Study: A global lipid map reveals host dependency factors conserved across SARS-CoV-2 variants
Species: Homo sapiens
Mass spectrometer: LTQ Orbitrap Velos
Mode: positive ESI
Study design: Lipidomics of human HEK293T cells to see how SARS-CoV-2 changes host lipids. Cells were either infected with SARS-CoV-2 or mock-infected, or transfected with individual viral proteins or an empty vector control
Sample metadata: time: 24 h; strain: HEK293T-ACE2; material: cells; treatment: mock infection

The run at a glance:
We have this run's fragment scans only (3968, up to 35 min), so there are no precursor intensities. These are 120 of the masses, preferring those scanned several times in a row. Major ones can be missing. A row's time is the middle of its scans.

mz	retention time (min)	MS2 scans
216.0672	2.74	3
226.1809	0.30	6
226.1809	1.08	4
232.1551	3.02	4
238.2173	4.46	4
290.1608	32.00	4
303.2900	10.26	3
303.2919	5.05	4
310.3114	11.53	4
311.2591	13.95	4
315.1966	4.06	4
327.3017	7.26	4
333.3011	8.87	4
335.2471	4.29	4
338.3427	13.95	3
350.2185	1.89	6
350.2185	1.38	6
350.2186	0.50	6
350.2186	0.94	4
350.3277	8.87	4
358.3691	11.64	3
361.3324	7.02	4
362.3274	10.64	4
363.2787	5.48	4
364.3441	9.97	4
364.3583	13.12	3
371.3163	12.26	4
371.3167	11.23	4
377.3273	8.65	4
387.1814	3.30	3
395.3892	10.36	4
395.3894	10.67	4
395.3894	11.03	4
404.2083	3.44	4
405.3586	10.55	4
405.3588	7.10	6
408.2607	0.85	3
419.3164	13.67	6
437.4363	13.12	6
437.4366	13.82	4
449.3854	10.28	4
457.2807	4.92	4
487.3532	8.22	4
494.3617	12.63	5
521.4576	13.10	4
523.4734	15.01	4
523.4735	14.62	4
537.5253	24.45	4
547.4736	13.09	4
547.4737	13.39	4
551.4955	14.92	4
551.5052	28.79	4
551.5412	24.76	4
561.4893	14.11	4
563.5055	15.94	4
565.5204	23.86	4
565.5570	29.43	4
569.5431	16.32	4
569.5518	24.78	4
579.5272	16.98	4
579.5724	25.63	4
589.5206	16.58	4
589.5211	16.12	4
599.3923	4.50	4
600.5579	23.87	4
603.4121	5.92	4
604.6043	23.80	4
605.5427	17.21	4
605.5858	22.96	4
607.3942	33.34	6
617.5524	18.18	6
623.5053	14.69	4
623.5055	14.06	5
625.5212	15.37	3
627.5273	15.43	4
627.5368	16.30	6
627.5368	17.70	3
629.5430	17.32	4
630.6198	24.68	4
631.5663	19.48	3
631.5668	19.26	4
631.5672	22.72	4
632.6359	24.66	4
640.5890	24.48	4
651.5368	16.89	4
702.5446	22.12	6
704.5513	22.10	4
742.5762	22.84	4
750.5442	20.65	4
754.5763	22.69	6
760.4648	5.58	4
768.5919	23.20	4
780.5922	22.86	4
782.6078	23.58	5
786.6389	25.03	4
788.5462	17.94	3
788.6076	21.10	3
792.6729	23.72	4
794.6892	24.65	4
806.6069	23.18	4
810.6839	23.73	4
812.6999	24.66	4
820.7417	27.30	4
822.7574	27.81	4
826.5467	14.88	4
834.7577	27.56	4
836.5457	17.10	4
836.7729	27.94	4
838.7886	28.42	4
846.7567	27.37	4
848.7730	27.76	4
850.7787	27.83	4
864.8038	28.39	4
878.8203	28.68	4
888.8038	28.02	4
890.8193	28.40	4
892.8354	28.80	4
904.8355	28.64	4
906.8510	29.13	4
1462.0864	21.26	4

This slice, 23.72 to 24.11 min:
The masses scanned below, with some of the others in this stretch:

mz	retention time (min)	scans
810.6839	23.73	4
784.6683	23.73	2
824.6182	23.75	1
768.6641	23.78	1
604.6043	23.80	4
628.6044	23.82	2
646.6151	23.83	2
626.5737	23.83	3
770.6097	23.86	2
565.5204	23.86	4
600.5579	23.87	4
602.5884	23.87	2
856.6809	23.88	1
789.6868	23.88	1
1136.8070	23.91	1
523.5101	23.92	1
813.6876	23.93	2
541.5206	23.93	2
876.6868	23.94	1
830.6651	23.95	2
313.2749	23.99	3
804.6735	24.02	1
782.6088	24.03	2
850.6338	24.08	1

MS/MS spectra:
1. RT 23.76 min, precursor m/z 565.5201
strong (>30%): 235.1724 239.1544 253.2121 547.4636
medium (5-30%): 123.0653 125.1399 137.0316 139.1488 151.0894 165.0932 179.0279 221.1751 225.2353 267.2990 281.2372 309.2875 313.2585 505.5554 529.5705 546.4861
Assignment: The ion is C36H69O4+. This scan alone may not settle the call. Some main peaks are unassigned, so the spectrum may be mixed.

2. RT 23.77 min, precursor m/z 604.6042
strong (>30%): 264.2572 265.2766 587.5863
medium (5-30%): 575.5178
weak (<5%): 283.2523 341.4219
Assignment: The ion is C40H78NO2+. This scan alone may not settle the call.

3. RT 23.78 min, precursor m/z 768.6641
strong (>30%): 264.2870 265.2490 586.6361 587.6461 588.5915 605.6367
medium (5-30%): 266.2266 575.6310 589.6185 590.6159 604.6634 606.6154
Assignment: The ion is C46H88NO7+. What was isolated is the M+2 isotope of that ion.

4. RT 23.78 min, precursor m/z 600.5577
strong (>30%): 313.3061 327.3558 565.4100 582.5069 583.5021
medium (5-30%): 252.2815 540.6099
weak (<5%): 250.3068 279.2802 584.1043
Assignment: Ion formula probably C36H74NO5+. Some main peaks are unassigned, so the spectrum may be mixed.

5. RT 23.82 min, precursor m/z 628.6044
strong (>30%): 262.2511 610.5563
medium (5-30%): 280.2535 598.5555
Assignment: Ion formula probably C42H78NO2+. This scan alone may not settle the call.

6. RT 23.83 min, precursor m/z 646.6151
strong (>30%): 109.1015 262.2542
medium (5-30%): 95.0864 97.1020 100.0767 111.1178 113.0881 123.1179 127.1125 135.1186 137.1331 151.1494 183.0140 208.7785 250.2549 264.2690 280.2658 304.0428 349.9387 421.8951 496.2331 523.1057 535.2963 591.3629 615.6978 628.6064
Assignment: Likely formula C42H79NO3 ([M+H]+, ion C42H80NO3+).
Fragment ions:
- 95.0864: C7H11+
- 97.1020: C7H13+
- 100.0767: C5H10NO+
- 109.1015: C8H13+
- 111.1178: C8H15+
- 123.1179: C9H15+
- 127.1125: C8H15O+
- 137.1331: C10H17+
- 151.1494: C11H19+
- 250.2549: C17H32N+
- 262.2542: C18H32N+
- 264.2690: C18H34N+
- 628.6064: C42H78NO2+ loss of H2O

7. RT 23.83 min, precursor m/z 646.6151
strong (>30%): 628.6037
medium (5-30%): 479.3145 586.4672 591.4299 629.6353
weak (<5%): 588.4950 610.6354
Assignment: Ion formula probably C42H80NO3+.
Structure candidates for C42H79NO3 [M+H]+, most likely first:
- 3,4,5-tridodecoxyaniline, CCCCCCCCCCCCOc1cc(N)cc(OCCCCCCCCCCCC)c1OCCCCCCCCCCCC, p=5%
- not listed, p=95%
Fragment ions:
- 628.6037: C42H78NO2+ loss of H2O

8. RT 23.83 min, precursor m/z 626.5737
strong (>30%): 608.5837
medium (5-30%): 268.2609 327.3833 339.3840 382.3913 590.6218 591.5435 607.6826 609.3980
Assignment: Ion formula probably C38H76NO5+. Some main peaks are unassigned, so the spectrum may be mixed.

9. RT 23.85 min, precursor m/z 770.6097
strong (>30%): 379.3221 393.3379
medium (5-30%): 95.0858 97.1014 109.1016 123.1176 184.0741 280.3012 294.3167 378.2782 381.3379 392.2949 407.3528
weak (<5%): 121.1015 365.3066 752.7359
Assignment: Likely formula C44H84NO7P ([M+H]+, ion C44H85NO7P+). Class: Glycerophospholipids.
Fragment ions:
- 95.0858: C7H11+
- 97.1014: C7H13+
- 109.1016: C8H13+
- 121.1015: C9H13+
- 123.1176: C9H15+
- 184.0741: C5H15NO4P+
- 280.3012: C19H38N+
- 294.3167: C20H40N+
- 365.3066: C23H41O3+
- 378.2782: C19H41NO4P+
- 379.3221: C24H43O3+
- 381.3379: C24H45O3+
- 393.3379: C25H45O3+
- 407.3528: C26H47O3+

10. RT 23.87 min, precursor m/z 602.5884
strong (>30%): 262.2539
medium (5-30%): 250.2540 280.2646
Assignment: The ion is C40H76NO2+. Class: Fatty Acyls.
Fragment ions:
- 250.2540: C17H32N+
- 262.2539: C18H32N+
- 280.2646: C18H34NO+

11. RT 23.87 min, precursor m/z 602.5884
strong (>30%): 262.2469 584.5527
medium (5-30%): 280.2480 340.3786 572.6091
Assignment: The ion is C40H76NO2+. This scan alone may not settle the call. Some main peaks are unassigned, so the spectrum may be mixed.

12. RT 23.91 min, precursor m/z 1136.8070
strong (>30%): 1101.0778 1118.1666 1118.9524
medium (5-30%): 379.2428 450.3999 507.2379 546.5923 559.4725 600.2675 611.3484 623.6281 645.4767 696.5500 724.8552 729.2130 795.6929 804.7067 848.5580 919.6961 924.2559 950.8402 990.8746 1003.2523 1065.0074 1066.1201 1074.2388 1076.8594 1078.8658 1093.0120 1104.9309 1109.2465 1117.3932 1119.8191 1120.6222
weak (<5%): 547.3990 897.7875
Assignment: Ion formula probably C60H114NO18+. This scan alone may not settle the call.

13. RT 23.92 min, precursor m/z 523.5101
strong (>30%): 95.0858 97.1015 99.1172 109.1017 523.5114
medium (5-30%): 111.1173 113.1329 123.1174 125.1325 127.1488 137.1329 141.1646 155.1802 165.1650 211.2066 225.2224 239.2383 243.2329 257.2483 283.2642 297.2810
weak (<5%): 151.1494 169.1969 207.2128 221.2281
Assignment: Ion formula probably C34H67O3+. This ion alone may not settle the call.
Fragment ions:
- 95.0858: C7H11+
- 97.1015: C7H13+
- 99.1172: C7H15+
- 109.1017: C8H13+
- 111.1173: C8H15+
- 113.1329: C8H17+
- 123.1174: C9H15+
- 125.1325: C9H17+
- 127.1488: C9H19+
- 137.1329: C10H17+
- 141.1646: C10H21+
- 151.1494: C11H19+
- 155.1802: C11H23+
- 165.1650: C12H21+
- 211.2066: C14H27O+
- 221.2281: C16H29+
- 225.2224: C15H29O+
- 239.2383: C16H31O+
- 243.2329: C15H31O2+
- 257.2483: C16H33O2+
- 283.2642: C18H35O2+
- 297.2810: C19H37O2+
- 523.5114: C34H67O3+ (precursor)

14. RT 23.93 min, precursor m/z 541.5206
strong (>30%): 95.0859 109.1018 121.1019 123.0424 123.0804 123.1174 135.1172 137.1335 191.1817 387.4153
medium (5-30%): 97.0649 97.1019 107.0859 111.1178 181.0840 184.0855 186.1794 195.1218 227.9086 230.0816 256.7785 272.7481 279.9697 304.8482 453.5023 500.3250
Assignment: The ion is C34H69O4+.
Fragment ions:
- 95.0859: C7H11+
- 97.0649: C6H9O+
- 97.1019: C7H13+
- 107.0859: C8H11+
- 109.1018: C8H13+
- 111.1178: C8H15+
- 121.1019: C9H13+
- 123.0804: C8H11O+
- 123.1174: C9H15+
- 135.1172: C10H15+
- 137.1335: C10H17+

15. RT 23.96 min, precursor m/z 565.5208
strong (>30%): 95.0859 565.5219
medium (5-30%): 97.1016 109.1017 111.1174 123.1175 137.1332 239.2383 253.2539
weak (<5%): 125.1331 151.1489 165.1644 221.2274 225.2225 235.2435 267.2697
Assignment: The ion is C36H69O4+. Class: Glycerolipids.
Fragment ions:
- 95.0859: C7H11+
- 97.1016: C7H13+
- 109.1017: C8H13+
- 111.1174: C8H15+
- 123.1175: C9H15+
- 125.1331: C9H17+
- 137.1332: C10H17+
- 151.1489: C11H19+
- 165.1644: C12H21+
- 221.2274: C16H29+
- 225.2225: C15H29O+
- 235.2435: C17H31+
- 239.2383: C16H31O+
- 253.2539: C17H33O+
- 267.2697: C18H35O+
- 565.5219: C36H69O4+ (precursor)

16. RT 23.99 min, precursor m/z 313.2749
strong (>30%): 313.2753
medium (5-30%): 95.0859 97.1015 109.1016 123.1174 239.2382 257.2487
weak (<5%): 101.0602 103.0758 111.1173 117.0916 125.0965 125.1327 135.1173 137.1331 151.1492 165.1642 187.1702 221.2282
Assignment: The ion is C19H37O3+. Class: Glycerolipids. Possibly formed in the source.
Fragment ions:
- 95.0859: C7H11+
- 97.1015: C7H13+
- 101.0602: C5H9O2+
- 103.0758: C5H11O2+
- 109.1016: C8H13+
- 111.1173: C8H15+
- 117.0916: C6H13O2+
- 123.1174: C9H15+
- 125.0965: C8H13O+
- 125.1327: C9H17+
- 135.1173: C10H15+
- 137.1331: C10H17+
- 151.1492: C11H19+
- 165.1642: C12H21+
- 187.1702: C11H23O2+
- 239.2382: C16H31O+ loss of C3H6O2
- 257.2487: C16H33O2+ loss of C3H4O
- 313.2753: C19H37O3+ (precursor)

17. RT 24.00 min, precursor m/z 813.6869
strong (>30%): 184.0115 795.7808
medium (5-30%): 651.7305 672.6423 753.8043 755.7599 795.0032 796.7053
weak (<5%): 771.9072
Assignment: Ion formula probably C47H94N2O6P+. This scan alone may not settle the call.

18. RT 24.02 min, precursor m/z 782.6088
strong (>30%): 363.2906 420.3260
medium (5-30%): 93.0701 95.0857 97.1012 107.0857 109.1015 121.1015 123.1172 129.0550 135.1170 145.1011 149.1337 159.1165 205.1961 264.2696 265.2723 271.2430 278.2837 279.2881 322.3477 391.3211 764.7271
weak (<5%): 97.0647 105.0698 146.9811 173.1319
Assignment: The ion is C45H85NO7P+. Class: Glycerophospholipids.
Fragment ions:
- 93.0701: C7H9+
- 95.0857: C7H11+
- 97.0647: C6H9O+
- 97.1012: C7H13+
- 105.0698: C8H9+
- 107.0857: C8H11+
- 109.1015: C8H13+
- 121.1015: C9H13+
- 123.1172: C9H15+
- 129.0550: C6H9O3+
- 135.1170: C10H15+
- 145.1011: C11H13+
- 149.1337: C11H17+
- 159.1165: C12H15+
- 205.1961: C15H25+
- 264.2696: C18H34N+
- 271.2430: C20H31+
- 322.3477: C22H44N+
- 363.2906: C23H39O3+
- 391.3211: C25H43O3+

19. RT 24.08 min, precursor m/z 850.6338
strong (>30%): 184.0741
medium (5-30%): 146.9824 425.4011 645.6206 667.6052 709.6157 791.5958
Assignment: The ion is C49H89NO8P+. Class: Glycerophospholipids.
Fragment ions:
- 184.0741: C5H15NO4P+
- 425.4011: C27H53O3+
- 645.6206: C43H81O3+
- 667.6052: C45H79O3+
- 709.6157: C47H81O4+
- 791.5958: C47H84O7P+ loss of C2H5NO

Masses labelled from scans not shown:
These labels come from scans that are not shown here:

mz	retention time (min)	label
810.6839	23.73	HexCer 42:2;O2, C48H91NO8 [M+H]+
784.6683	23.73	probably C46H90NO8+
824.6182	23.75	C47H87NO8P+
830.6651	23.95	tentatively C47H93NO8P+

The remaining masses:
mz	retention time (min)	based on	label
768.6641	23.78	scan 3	perhaps an isotope peak of C46H88NO7+
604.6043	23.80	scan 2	probably C40H78NO2+
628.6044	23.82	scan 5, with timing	probably [M+H-H2O]+ of the molecule that gives 646.6151 (C42H79NO3)
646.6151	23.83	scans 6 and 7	probably C42H79NO3 [M+H]+
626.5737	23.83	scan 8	tentatively C38H76NO5+ (the spectrum may be mixed)
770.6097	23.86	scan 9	probably C44H84NO7P [M+H]+
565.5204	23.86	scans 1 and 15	probably C36H69O4+ (the spectrum may be mixed)
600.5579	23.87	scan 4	tentatively C36H74NO5+ (the spectrum may be mixed)
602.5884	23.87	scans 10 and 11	C40H76NO2+
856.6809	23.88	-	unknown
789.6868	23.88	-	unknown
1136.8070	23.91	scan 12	tentatively C60H114NO18+
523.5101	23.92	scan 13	tentatively C34H67O3+
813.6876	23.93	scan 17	tentatively C47H94N2O6P+
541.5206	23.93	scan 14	C34H69O4+
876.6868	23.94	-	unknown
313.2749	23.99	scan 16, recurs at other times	C19H37O3+ (perhaps background, or a peak's tail)
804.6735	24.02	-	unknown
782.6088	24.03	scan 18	C45H85NO7P+
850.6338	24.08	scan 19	C49H89NO8P+

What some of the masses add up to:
- At 23.83 min, 2 masses probably come from one molecule, C42H79NO3: 646.6151 [M+H]+ and 628.6044 [M+H-H2O]+.